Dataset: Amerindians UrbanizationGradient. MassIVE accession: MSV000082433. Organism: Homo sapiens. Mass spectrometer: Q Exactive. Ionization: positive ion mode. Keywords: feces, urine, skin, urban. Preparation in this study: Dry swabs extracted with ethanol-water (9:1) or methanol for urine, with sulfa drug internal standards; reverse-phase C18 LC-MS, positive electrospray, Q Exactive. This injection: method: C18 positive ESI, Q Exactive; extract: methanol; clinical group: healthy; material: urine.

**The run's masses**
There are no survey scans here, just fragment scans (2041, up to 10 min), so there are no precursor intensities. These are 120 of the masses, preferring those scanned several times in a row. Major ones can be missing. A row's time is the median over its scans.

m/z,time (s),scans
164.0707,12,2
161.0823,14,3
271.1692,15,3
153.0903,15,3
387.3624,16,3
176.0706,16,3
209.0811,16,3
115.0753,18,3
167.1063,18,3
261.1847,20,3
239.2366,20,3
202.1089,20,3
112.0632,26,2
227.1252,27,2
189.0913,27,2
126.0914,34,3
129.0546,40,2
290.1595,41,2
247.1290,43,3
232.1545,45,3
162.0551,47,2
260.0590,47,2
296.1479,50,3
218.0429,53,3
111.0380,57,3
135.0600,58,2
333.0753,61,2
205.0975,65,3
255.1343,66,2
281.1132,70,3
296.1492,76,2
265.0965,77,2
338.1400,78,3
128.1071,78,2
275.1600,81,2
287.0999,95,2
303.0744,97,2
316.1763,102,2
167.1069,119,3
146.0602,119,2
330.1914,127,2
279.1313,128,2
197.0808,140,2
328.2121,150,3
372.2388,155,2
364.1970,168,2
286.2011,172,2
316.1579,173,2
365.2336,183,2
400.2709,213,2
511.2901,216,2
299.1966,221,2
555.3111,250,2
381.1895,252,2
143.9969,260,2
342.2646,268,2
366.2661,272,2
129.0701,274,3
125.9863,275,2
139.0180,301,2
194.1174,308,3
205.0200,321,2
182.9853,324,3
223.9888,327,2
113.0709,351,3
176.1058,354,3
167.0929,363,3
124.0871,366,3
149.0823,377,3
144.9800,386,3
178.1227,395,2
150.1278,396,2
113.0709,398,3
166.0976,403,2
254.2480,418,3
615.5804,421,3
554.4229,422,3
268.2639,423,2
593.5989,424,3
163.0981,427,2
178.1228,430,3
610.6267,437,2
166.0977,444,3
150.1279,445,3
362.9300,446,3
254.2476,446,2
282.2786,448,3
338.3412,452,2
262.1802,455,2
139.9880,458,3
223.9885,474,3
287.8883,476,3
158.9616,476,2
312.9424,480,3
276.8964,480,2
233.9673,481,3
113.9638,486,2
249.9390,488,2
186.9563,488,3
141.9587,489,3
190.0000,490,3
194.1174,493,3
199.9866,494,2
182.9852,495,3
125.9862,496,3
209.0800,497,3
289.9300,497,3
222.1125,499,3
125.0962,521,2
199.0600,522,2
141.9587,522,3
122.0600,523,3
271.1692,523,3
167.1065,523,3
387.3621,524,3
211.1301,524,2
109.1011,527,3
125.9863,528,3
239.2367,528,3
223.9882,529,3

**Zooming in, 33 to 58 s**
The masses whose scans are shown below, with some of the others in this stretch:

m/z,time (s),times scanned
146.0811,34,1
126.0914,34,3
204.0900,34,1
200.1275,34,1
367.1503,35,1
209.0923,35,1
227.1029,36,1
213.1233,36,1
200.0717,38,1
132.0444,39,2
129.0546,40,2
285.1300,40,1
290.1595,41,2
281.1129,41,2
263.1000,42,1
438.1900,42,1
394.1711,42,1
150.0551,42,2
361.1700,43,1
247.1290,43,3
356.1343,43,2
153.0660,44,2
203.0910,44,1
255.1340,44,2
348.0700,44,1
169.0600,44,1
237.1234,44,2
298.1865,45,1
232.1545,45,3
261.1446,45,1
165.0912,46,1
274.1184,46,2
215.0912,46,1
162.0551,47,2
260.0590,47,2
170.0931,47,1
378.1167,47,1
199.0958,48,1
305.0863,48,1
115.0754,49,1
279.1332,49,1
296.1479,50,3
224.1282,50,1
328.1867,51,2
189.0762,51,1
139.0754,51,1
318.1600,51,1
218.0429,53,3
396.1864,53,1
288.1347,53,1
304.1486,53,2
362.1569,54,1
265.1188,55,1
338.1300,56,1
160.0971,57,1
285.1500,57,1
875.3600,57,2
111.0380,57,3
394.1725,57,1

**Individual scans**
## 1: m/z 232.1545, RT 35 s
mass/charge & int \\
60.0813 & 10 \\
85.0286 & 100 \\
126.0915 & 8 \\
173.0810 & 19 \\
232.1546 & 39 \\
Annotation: Fragments are those of a acylcarnitine. Mass fits CAR 4:0, C11H21NO4, as [M+H]+. The spectrum gives chain length, not branching or attachment site.
Assigned peaks: 232.1546 = C11H22NO4+ precursor; 173.0810 = C8H13O4+ (loss of C3H9N); 126.0915 = C7H12NO+ (loss of C4H10O3); 85.0286 = C4H5O2+ (loss of C7H17NO2); 60.0813 = C3H10N+ (loss of C8H12O4)

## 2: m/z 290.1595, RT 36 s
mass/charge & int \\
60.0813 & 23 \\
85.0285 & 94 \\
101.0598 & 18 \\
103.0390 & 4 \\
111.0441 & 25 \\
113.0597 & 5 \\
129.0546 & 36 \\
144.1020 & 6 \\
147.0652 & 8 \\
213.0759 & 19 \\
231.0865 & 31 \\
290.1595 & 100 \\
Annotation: Lipid CAR 6:1;O2 (C13H23NO6, [M+H]+), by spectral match. Compound class: acylcarnitine.
Assigned peaks: 290.1595 = C13H24NO6+ precursor; 231.0865 = C10H15O6+ (loss of C3H9N); 213.0759 = C10H13O5+; 144.1020 = C7H14NO2+ (loss of C6H10O4); 129.0546 = C6H9O3+ (loss of C7H15NO3); 111.0441 = C6H7O2+ (loss of C7H17NO4); 103.0390 = C4H7O3+ (loss of C9H17NO3); 101.0598 = C5H9O2+ (loss of C8H15NO4); 85.0285 = C4H5O2+; 60.0813 = C3H10N+

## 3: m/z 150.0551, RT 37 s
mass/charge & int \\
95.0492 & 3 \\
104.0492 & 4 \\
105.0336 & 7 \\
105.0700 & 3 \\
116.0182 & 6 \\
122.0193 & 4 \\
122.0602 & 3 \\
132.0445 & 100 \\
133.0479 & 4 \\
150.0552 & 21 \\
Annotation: Ion formula C8H8NO2+; adduct and structure open. Possibly formed in the source. Confidence 1.00.
Assigned peaks: 150.0552 = C8H8NO2+ precursor; 132.0445 = C8H6NO+ (loss of H2O); 105.0336 = C7H5O+ (loss of CH3NO)

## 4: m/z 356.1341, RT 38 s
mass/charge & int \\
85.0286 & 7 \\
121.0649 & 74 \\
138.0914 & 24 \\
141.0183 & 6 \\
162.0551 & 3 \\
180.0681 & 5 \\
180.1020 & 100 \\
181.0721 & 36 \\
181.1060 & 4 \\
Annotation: Ion C16H22NO8+, likely [M+H]+ of C16H21NO8; structure open. Confidence 0.98. Likely class: Organooxygen compounds.
Assigned peaks: 180.1020 = C10H14NO2+ (loss of C6H8O6); 141.0183 = C6H5O4+; 138.0914 = C8H12NO+; 121.0649 = C8H9O+; 85.0286 = C4H5O2+
Chance of each structure for C16H21NO8 [M+H]+: 0.21 CC(=O)NCCc1ccc(OC2OC(C(=O)O)C(O)C(O)C2O)cc1 (in silico); 0.79 other

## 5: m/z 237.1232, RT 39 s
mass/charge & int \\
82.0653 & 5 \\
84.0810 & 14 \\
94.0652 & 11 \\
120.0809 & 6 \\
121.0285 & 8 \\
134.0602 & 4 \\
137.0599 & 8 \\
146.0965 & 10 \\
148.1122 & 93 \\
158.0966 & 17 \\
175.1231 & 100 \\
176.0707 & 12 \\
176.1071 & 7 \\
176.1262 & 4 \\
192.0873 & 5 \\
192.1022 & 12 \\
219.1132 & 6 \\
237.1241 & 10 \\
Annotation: Ion formula C12H17N2O3+; adduct and structure open. Confidence 1.00.
Assigned peaks: 237.1241 = C12H17N2O3+ precursor; 219.1132 = C12H15N2O2+ (loss of H2O); 192.1022 = C11H14NO2+ (loss of CH3NO); 176.1071 = C11H14NO+ (loss of CH3NO2); 176.0707 = C10H10NO2+ (loss of C2H7NO); 175.1231 = C11H15N2+ (loss of CH2O3); 158.0966 = C11H12N+ (loss of CH5NO3); 148.1122 = C10H14N+ (loss of C2H3NO3); 146.0965 = C10H12N+ (loss of C2H5NO3); 137.0599 = C8H9O2+ (loss of C4H8N2O); 134.0602 = C8H8NO+ (loss of C4H9NO2); 121.0285 = C7H5O2+ (loss of C5H12N2O); 120.0809 = C8H10N+ (loss of C4H7NO3); 94.0652 = C6H8N+ (loss of C6H9NO3); 84.0810 = C5H10N+ (loss of C7H7NO3); 82.0653 = C5H8N+ (loss of C7H9NO3)
Chance of each structure for C12H18N2O4 [M+H-H2O]+: 0.25 pyrraline, NC(CCCCn1c(C=O)ccc1CO)C(=O)O; 0.75 other

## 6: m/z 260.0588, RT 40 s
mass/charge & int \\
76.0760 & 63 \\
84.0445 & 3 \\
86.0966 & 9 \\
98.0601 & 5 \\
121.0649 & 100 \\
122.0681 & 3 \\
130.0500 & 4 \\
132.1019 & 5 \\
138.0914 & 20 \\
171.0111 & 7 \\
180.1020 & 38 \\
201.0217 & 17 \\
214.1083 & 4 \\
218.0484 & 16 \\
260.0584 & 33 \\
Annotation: Tentatively [4-(2-acetamidoethyl)phenyl] hydrogen sulfate, CC(=O)NCCc1ccc(OS(=O)(=O)O)cc1 (C10H13NO5S, [M+H]+). Confidence 0.69. Likely class: Organic sulfuric acids and derivatives.
Assigned peaks: 260.0584 = C10H14NO5S+ precursor; 218.0484 = C8H12NO4S+ (loss of C2H2O); 201.0217 = C8H9O4S+ (loss of C2H5NO); 180.1020 = C10H14NO2+ (loss of SO3); 171.0111 = C7H7O3S+ (loss of C3H7NO2); 138.0914 = C8H12NO+ (loss of C2H2O4S); 130.0500 = C5H8NO3+ (loss of C5H6O2S); 121.0649 = C8H9O+ (loss of C2H5NO4S); 98.0601 = C5H8NO+ (loss of C5H6O4S); 76.0760 = C3H10NO+ (loss of C7H4O4S)
Chance of each structure for C10H13NO5S [M+H]+: 0.69 [4-(2-acetamidoethyl)phenyl] hydrogen sulfate, CC(=O)NCCc1ccc(OS(=O)(=O)O)cc1; 0.31 other

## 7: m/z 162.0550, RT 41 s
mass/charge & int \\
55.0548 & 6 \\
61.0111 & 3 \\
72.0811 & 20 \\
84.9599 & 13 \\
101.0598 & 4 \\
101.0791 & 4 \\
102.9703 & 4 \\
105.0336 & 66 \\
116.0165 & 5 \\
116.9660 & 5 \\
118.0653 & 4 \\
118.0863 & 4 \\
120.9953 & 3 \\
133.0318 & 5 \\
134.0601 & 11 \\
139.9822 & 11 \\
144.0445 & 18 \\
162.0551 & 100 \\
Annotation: Ion formula C9H8NO2+; adduct and structure open. Confidence 0.91.
Assigned peaks: 162.0551 = C9H8NO2+ precursor; 144.0445 = C9H6NO+ (loss of H2O); 134.0601 = C8H8NO+ (loss of CO); 118.0653 = C8H8N+ (loss of CO2); 105.0336 = C7H5O+ (loss of C2H3NO)
Chance of each structure for C9H9NO3 [M+H-H2O]+: 0.11 Hippuric acid, O=C(O)CNC(=O)c1ccccc1; 0.89 other

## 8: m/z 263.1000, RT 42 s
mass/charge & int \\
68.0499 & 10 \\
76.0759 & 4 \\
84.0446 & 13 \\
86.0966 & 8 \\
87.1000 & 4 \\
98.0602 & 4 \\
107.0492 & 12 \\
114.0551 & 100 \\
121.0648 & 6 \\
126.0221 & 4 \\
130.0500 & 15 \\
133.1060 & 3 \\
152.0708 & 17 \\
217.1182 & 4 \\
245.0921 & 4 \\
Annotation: Ion formula probably C11H16N2NaO4+. This ion alone may not settle the call. Confidence 0.69.
Assigned peaks: 152.0708 = C8H10NO2+ (loss of C3H6NNaO2); 130.0500 = C5H8NO3+ (loss of C6H8NNaO); 121.0648 = C8H9O+ (loss of C3H7N2NaO3); 114.0551 = C5H8NO2+ (loss of C6H8NNaO2); 107.0492 = C7H7O+ (loss of C4H9N2NaO3); 86.0966 = C5H12N+ (loss of C6H4NNaO4); 84.0446 = C4H6NO+ (loss of C7H10NNaO3); 76.0759 = C3H10NO+ (loss of C8H6NNaO3); 68.0499 = C4H6N+ (loss of C7H10NNaO4)

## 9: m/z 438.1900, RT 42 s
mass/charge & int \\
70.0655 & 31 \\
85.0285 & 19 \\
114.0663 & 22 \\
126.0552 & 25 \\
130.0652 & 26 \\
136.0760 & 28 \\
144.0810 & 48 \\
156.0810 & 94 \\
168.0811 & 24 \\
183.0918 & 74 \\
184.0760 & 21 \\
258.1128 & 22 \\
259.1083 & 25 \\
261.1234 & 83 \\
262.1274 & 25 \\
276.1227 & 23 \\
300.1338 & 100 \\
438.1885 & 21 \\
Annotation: Ion formula probably C20H28N3O8+. This scan alone may not settle the call. Confidence 0.73.
Assigned peaks: 438.1885 = C20H28N3O8+ precursor; 300.1338 = C16H18N3O3+ (loss of C4H10O5); 276.1227 = C15H18NO4+ (loss of C5H10N2O4); 261.1234 = C14H17N2O3+ (loss of C6H11NO5); 259.1083 = C14H15N2O3+ (loss of C6H13NO5); 258.1128 = C15H16NO3+ (loss of C5H12N2O5); 184.0760 = C12H10NO+; 183.0918 = C12H11N2+; 168.0811 = C12H10N+; 156.0810 = C11H10N+; 144.0810 = C10H10N+; 136.0760 = C8H10NO+; 130.0652 = C9H8N+; 126.0552 = C6H8NO2+; 114.0663 = C4H8N3O+; 85.0285 = C4H5O2+; 70.0655 = C4H8N+

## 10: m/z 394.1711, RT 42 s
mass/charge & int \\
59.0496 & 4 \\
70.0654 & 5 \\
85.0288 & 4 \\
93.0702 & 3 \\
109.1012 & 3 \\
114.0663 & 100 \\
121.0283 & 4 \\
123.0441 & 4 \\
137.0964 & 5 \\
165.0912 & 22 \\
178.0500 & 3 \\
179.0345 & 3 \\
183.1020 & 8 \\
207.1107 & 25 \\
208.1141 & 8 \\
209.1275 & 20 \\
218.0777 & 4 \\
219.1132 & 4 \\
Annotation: Fragments with one fitting formula: 137.0964 C9H13O+, 70.0654 C4H8N+.

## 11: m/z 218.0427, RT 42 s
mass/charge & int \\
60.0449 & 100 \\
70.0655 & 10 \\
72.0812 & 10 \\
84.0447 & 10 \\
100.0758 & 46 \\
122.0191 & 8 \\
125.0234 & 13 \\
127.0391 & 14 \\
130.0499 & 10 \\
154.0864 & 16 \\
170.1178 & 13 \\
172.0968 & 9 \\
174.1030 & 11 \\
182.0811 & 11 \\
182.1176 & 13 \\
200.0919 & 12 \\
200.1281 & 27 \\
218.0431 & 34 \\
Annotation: Ion formula probably C9H9NNaO4+. This ion alone may not settle the call.

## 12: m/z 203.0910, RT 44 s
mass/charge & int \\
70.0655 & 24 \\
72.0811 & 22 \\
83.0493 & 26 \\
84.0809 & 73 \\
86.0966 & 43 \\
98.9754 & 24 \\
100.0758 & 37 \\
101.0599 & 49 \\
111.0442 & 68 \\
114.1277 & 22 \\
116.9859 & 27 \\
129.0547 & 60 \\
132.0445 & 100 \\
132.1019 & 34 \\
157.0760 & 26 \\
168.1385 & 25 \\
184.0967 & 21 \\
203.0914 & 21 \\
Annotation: Fragments with one fitting formula: 157.0760 C10H9N2+, 84.0809 C5H10N+, 72.0811 C4H10N+, 70.0655 C4H8N+.

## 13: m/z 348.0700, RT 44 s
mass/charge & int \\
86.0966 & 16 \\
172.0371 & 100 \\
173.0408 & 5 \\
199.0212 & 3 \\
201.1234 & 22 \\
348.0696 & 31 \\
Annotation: Ion C14H15NNaO8+, likely [M+Na]+ of C14H15NO8; structure open. Confidence 0.86. Likely class: Organooxygen compounds.
Assigned peaks: 348.0696 = C14H15NNaO8+ precursor; 172.0371 = C8H7NNaO2+ (loss of C6H8O6)
Chance of each structure for C14H15NO8 [M+Na]+: 0.08 Dihyroxy-1H-indole glucuronide I, O=C(O)C1OC(Oc2cc3[nH]ccc3cc2O)C(O)C(O)C1O; 0.05 O=C1Nc2ccccc2C1OC1OC(C(=O)O)C(O)C(O)C1O (in silico); 0.87 other

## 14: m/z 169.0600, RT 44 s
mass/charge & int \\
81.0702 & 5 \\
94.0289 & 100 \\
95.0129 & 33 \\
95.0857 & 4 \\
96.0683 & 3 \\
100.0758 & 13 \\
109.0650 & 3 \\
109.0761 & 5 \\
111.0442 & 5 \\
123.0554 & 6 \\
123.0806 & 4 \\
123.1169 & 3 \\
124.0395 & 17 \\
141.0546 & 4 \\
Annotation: Ion C7H9N2O3+, likely [M+H]+ of C7H8N2O3; structure open. Confidence 0.87.
Assigned peaks: 124.0395 = C6H6NO2+ (loss of CH3NO); 123.0554 = C6H7N2O+ (loss of CH2O2); 111.0442 = C6H7O2+ (loss of CH2N2O); 95.0129 = C5H3O2+ (loss of C2H6N2O); 94.0289 = C5H4NO+ (loss of C2H5NO2); 81.0702 = C6H9+ (loss of CN2O3)

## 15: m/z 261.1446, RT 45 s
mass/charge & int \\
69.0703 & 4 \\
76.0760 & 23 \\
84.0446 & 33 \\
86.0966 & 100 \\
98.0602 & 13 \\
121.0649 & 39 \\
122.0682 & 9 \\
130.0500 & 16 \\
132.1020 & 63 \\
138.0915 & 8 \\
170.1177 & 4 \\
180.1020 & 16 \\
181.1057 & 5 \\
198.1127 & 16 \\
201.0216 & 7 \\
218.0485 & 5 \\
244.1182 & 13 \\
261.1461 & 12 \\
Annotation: Tentative: gamma-Glutamylleucine (C11H20N2O5, [M+H]+), CC(C)CC(N=C(O)CCC(N)C(=O)O)C(=O)O, or a close isomer. Belongs to Carboxylic acids and derivatives.
Assigned peaks: 261.1461 = C11H21N2O5+ precursor; 244.1182 = C11H18NO5+ (loss of NH3); 198.1127 = C10H16NO3+ (loss of CH5NO2); 170.1177 = C9H16NO2+ (loss of C2H5NO3); 132.1020 = C6H14NO2+ (loss of C5H7NO3); 130.0500 = C5H8NO3+ (loss of C6H13NO2); 86.0966 = C5H12N+ (loss of C6H9NO5); 84.0446 = C4H6NO+ (loss of C7H15NO4)

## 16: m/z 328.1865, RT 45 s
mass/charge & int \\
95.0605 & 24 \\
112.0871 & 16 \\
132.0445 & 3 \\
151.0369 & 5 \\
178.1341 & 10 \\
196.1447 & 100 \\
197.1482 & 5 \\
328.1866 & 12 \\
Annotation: Ion C15H26N3O5+, likely [M+H]+ of C15H25N3O5; structure open. Confidence 0.83.
Assigned peaks: 328.1866 = C15H26N3O5+ precursor; 196.1447 = C10H18N3O+ (loss of C5H8O4); 178.1341 = C10H16N3+ (loss of C5H10O5); 112.0871 = C5H10N3+; 95.0605 = C5H7N2+

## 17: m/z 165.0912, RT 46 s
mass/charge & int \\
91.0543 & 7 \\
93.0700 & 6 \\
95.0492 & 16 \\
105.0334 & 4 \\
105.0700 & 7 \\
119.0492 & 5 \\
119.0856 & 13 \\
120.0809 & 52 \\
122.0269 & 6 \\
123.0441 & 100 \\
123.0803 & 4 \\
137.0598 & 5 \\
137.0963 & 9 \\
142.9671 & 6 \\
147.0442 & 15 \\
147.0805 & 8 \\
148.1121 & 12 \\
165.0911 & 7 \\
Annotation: Neutral losses: C3H6 to 123.0441, CH2O2 to 119.0856. Fragments with one fitting formula: 120.0809 C8H10N+, 119.0856 C9H11+, 105.0700 C8H9+, 93.0700 C7H9+, 91.0543 C7H7+.

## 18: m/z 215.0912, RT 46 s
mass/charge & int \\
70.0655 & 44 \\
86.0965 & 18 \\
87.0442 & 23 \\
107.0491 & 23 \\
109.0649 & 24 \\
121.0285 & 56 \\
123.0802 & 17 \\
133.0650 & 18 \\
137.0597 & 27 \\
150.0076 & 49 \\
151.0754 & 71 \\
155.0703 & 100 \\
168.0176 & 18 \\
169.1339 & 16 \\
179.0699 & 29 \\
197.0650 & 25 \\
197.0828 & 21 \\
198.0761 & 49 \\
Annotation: Neutral losses: 2 H2O to 179.0699, C2H4O2 to 155.0703, CH2O2 + H2O to 151.0754. Fragments with one fitting formula: 87.0442 C4H7O2+, 70.0655 C4H8N+.

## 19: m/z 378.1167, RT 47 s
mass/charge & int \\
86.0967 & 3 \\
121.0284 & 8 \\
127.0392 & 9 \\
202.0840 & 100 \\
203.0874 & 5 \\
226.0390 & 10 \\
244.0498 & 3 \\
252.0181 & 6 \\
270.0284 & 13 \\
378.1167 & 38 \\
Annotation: Appears at about the same time as scan 4, and together they fit one molecule, C16H21NO8, as [M+H]+ there and [M+Na]+ here. The ion is then C16H21NNaO8+.
Assigned peaks: 378.1167 = C16H21NNaO8+ precursor; 202.0840 = C10H13NNaO2+ (loss of C6H8O6); 127.0392 = C6H7O3+; 121.0284 = C7H5O2+

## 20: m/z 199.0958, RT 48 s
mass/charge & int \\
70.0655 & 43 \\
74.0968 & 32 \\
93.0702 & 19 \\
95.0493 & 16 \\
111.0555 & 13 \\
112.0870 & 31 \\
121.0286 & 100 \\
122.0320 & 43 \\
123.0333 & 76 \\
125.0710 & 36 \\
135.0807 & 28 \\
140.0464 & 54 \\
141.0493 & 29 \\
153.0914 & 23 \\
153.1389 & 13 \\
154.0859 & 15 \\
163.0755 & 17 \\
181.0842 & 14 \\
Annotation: Neutral losses: 2 H2O to 163.0755, CH2O2 to 153.0914, CH2O2 + H2O to 135.0807. Fragments with one fitting formula: 93.0702 C7H9+, 70.0655 C4H8N+.

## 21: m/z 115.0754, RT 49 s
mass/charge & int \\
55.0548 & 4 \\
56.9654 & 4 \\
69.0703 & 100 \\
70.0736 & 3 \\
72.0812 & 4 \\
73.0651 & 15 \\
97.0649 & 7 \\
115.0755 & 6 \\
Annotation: Ion formula C6H11O2+; adduct and structure open. Confidence 1.00. Likely class: Lactones.
Assigned peaks: 115.0755 = C6H11O2+ precursor; 97.0649 = C6H9O+ (loss of H2O); 73.0651 = C4H9O+ (loss of C2H2O); 69.0703 = C5H9+ (loss of CH2O2)

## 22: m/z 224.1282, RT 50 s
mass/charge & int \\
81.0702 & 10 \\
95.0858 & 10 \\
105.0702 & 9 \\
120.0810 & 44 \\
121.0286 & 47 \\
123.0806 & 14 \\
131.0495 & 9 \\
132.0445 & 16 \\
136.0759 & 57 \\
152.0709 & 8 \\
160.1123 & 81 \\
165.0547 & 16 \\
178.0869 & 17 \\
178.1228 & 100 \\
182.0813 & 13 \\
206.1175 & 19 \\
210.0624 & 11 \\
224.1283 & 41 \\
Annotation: Ion formula C12H18NO3+; adduct and structure open. Confidence 1.00. Likely class: Carboxylic acids and derivatives.
Assigned peaks: 224.1283 = C12H18NO3+ precursor; 206.1175 = C12H16NO2+ (loss of H2O); 182.0813 = C9H12NO3+ (loss of C3H6); 178.1228 = C11H16NO+ (loss of CH2O2); 178.0869 = C10H12NO2+ (loss of C2H6O); 165.0547 = C9H9O3+ (loss of C3H9N); 160.1123 = C11H14N+ (loss of CH2O2 + H2O); 152.0709 = C8H10NO2+ (loss of C4H8O); 136.0759 = C8H10NO+ (loss of C4H8O2); 131.0495 = C9H7O+; 123.0806 = C8H11O+ (loss of C4H7NO2); 121.0286 = C7H5O2+ (loss of C5H13NO); 120.0810 = C8H10N+ (loss of C4H8O3); 105.0702 = C8H9+ (loss of C4H9NO3); 95.0858 = C7H11+ (loss of C5H7NO3); 81.0702 = C6H9+ (loss of C6H9NO3)

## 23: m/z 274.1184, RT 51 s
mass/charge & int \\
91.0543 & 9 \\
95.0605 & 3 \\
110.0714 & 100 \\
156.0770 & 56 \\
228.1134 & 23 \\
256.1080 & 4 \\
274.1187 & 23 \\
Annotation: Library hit: O=C(Cc1ccccc1)NC(Cc1cnc[nH]1)C(=O)O; C14H15N3O3; [M+H]+.
Assigned peaks: 274.1187 = C14H16N3O3+ precursor; 256.1080 = C14H14N3O2+ (loss of H2O); 228.1134 = C13H14N3O+ (loss of CH2O2); 156.0770 = C6H10N3O2+ (loss of C8H6O); 110.0714 = C5H8N3+ histidine immonium; 95.0605 = C5H7N2+ (loss of C9H9NO3); 91.0543 = C7H7+ benzyl/tropylium

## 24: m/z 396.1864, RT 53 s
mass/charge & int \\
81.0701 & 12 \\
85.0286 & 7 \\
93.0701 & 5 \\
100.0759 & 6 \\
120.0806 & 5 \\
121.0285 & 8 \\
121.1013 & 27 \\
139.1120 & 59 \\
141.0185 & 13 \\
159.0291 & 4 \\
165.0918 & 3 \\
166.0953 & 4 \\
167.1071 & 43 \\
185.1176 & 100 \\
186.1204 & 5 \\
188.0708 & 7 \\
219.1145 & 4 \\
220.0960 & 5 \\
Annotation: Ion C16H30NO10+, likely [M+NH4]+ of C16H26O10; structure open. Confidence 0.85.
Assigned peaks: 188.0708 = C11H10NO2+; 185.1176 = C10H17O3+; 167.1071 = C10H15O2+; 159.0291 = C6H7O5+; 141.0185 = C6H5O4+; 139.1120 = C9H15O+; 121.1013 = C9H13+; 121.0285 = C7H5O2+; 93.0701 = C7H9+; 85.0286 = C4H5O2+; 81.0701 = C6H9+

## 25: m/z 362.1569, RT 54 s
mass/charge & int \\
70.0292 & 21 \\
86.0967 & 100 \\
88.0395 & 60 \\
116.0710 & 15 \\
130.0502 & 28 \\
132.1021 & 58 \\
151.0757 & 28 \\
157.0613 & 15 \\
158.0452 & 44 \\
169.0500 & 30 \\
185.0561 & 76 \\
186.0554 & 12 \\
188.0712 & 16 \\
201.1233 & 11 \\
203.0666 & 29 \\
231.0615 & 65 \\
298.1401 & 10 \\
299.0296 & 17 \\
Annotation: Ion C14H24N3O8+, likely [M+H]+ of C14H23N3O8; structure open. Confidence 0.98. Likely class: Polypeptides.
Assigned peaks: 298.1401 = C13H20N3O5+ (loss of CH2O2 + H2O); 231.0615 = C8H11N2O6+ (loss of C6H13NO2); 203.0666 = C7H11N2O5+ (loss of C7H13NO3); 201.1233 = C9H17N2O3+ (loss of C5H7NO5); 188.0712 = C11H10NO2+; 186.0554 = C11H8NO2+; 185.0561 = C7H9N2O4+ (loss of C7H15NO4); 169.0500 = C8H9O4+ (loss of C6H15N3O4); 158.0452 = C6H8NO4+; 157.0613 = C6H9N2O3+; 151.0757 = C9H11O2+; 132.1021 = C6H14NO2+; 130.0502 = C5H8NO3+; 116.0710 = C5H10NO2+; 88.0395 = C3H6NO2+; 86.0967 = C5H12N+; 70.0292 = C3H4NO+
Chance of each structure for C14H23N3O8 [M+H]+: 0.13 Asp-Asp-Ile, CCC(C)C(NC(=O)C(CC(=O)O)NC(=O)C(N)CC(=O)O)C(=O)O; 0.11 Asp-Asp-Leu, CC(C)CC(NC(=O)C(CC(=O)O)NC(=O)C(N)CC(=O)O)C(=O)O; 0.76 other

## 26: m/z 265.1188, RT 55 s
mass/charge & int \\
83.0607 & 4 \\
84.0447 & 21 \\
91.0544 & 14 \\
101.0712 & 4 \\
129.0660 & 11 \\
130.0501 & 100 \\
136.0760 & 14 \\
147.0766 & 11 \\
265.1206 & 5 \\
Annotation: Putatively Phenylacetylglutamine (C13H16N2O4, [M+H]+): NC(=O)CCC(NC(=O)Cc1ccccc1)C(=O)O. (Carboxylic acids and derivatives).
Assigned peaks: 265.1206 = C13H17N2O4+ precursor; 147.0766 = C5H11N2O3+ (loss of C8H6O); 136.0760 = C8H10NO+ (loss of C5H7NO3); 130.0501 = C5H8NO3+ (loss of C8H9NO); 129.0660 = C5H9N2O2+ (loss of C8H8O2); 101.0712 = C4H9N2O+ (loss of C9H8O3); 91.0544 = C7H7+ benzyl/tropylium; 84.0447 = C4H6NO+ (loss of C9H11NO3); 83.0607 = C4H7N2+ (loss of C9H10O4)

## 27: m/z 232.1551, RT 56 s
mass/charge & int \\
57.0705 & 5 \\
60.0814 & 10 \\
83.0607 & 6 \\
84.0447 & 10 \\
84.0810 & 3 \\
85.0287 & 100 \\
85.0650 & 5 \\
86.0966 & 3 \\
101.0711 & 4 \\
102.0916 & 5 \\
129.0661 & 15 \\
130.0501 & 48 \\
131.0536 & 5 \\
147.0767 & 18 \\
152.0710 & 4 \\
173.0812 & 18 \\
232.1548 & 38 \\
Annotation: Fragments are those of a acylcarnitine. Mass fits CAR 4:0, C11H21NO4, as [M+H]+.
Assigned peaks: 232.1548 = C11H22NO4+ precursor; 173.0812 = C8H13O4+ (loss of C3H9N); 130.0501 = C5H8NO3+ (loss of C6H14O); 102.0916 = C5H12NO+ (loss of C6H10O3); 85.0650 = C5H9O+ (loss of C6H13NO3); 85.0287 = C4H5O2+ (loss of C7H17NO2); 84.0447 = C4H6NO+ (loss of C7H16O3); 60.0814 = C3H10N+ (loss of C8H12O4); 57.0705 = C4H9+ (loss of C7H13NO4)

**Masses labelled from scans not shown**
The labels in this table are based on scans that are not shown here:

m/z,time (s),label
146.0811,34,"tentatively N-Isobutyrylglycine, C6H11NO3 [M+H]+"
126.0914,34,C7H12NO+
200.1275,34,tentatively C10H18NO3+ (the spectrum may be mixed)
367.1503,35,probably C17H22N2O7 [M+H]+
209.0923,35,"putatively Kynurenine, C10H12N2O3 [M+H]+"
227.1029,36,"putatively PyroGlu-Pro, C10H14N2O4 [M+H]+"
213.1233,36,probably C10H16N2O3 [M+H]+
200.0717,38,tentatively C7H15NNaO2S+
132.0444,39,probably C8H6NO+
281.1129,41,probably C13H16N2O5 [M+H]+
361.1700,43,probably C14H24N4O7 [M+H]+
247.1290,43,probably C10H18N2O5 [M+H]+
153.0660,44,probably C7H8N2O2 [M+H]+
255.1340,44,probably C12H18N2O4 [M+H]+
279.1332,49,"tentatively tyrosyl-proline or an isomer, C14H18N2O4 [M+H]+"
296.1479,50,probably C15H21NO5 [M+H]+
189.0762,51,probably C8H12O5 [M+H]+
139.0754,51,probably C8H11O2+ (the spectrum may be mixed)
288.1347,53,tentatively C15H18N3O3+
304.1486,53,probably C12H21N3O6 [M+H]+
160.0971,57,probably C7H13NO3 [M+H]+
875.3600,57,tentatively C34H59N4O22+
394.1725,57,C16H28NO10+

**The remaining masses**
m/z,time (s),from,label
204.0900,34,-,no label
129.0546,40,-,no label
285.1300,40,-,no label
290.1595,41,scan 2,"putatively CAR 6:1;O2, C13H23NO6 [M+H]+"
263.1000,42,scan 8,tentatively C11H16N2NaO4+
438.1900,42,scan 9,tentatively C20H28N3O8+
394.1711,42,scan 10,no label
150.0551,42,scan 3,C8H8NO2+
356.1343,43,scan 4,probably C16H21NO8 [M+H]+
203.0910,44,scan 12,no label
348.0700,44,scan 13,probably C14H15NO8 [M+Na]+
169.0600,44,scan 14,probably C7H8N2O3 [M+H]+
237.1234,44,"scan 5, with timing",probably [M+H-H2O]+ of the molecule that gives 255.1340 (C12H18N2O4)
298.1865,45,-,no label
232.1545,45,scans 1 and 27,"CAR 4:0, C11H21NO4 [M+H]+"
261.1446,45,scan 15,"tentatively gamma-Glutamylleucine or an isomer, C11H20N2O5 [M+H]+"
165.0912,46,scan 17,no label
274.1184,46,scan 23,"putatively O=C(Cc1ccccc1)NC(Cc1cnc[nH]1)C(=O)O, C14H15N3O3 [M+H]+"
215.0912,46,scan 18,no label
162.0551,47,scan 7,C9H8NO2+
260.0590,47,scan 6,"tentatively [4-(2-acetamidoethyl)phenyl] hydrogen sulfate, C10H13NO5S [M+H]+"
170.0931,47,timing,probably [M+NH4]+ of the molecule that gives 153.0660 (C7H8N2O2)
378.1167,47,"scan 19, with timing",probably [M+Na]+ of the molecule that gives 356.1343 (C16H21NO8)
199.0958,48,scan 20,no label
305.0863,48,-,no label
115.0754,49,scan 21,C6H11O2+
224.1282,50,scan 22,C12H18NO3+
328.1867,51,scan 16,probably C15H25N3O5 [M+H]+
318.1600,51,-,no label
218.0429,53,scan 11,tentatively C9H9NNaO4+
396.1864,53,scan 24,probably C16H26O10 [M+NH4]+
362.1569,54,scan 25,probably C14H23N3O8 [M+H]+
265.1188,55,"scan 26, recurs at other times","putatively Phenylacetylglutamine, C13H16N2O4 [M+H]+ (perhaps background, or a peak's tail)"
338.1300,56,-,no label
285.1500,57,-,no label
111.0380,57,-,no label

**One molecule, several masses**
- At 43 s, 2 masses probably come from one molecule, C16H21NO8: 356.1343 [M+H]+ and 378.1167 [M+Na]+.
- At 44 s, 2 masses probably come from one molecule, C7H8N2O2: 153.0660 [M+H]+ and 170.0931 [M+NH4]+.
- At 44 s, 2 masses probably come from one molecule, C12H18N2O4: 255.1340 [M+H]+ and 237.1234 [M+H-H2O]+.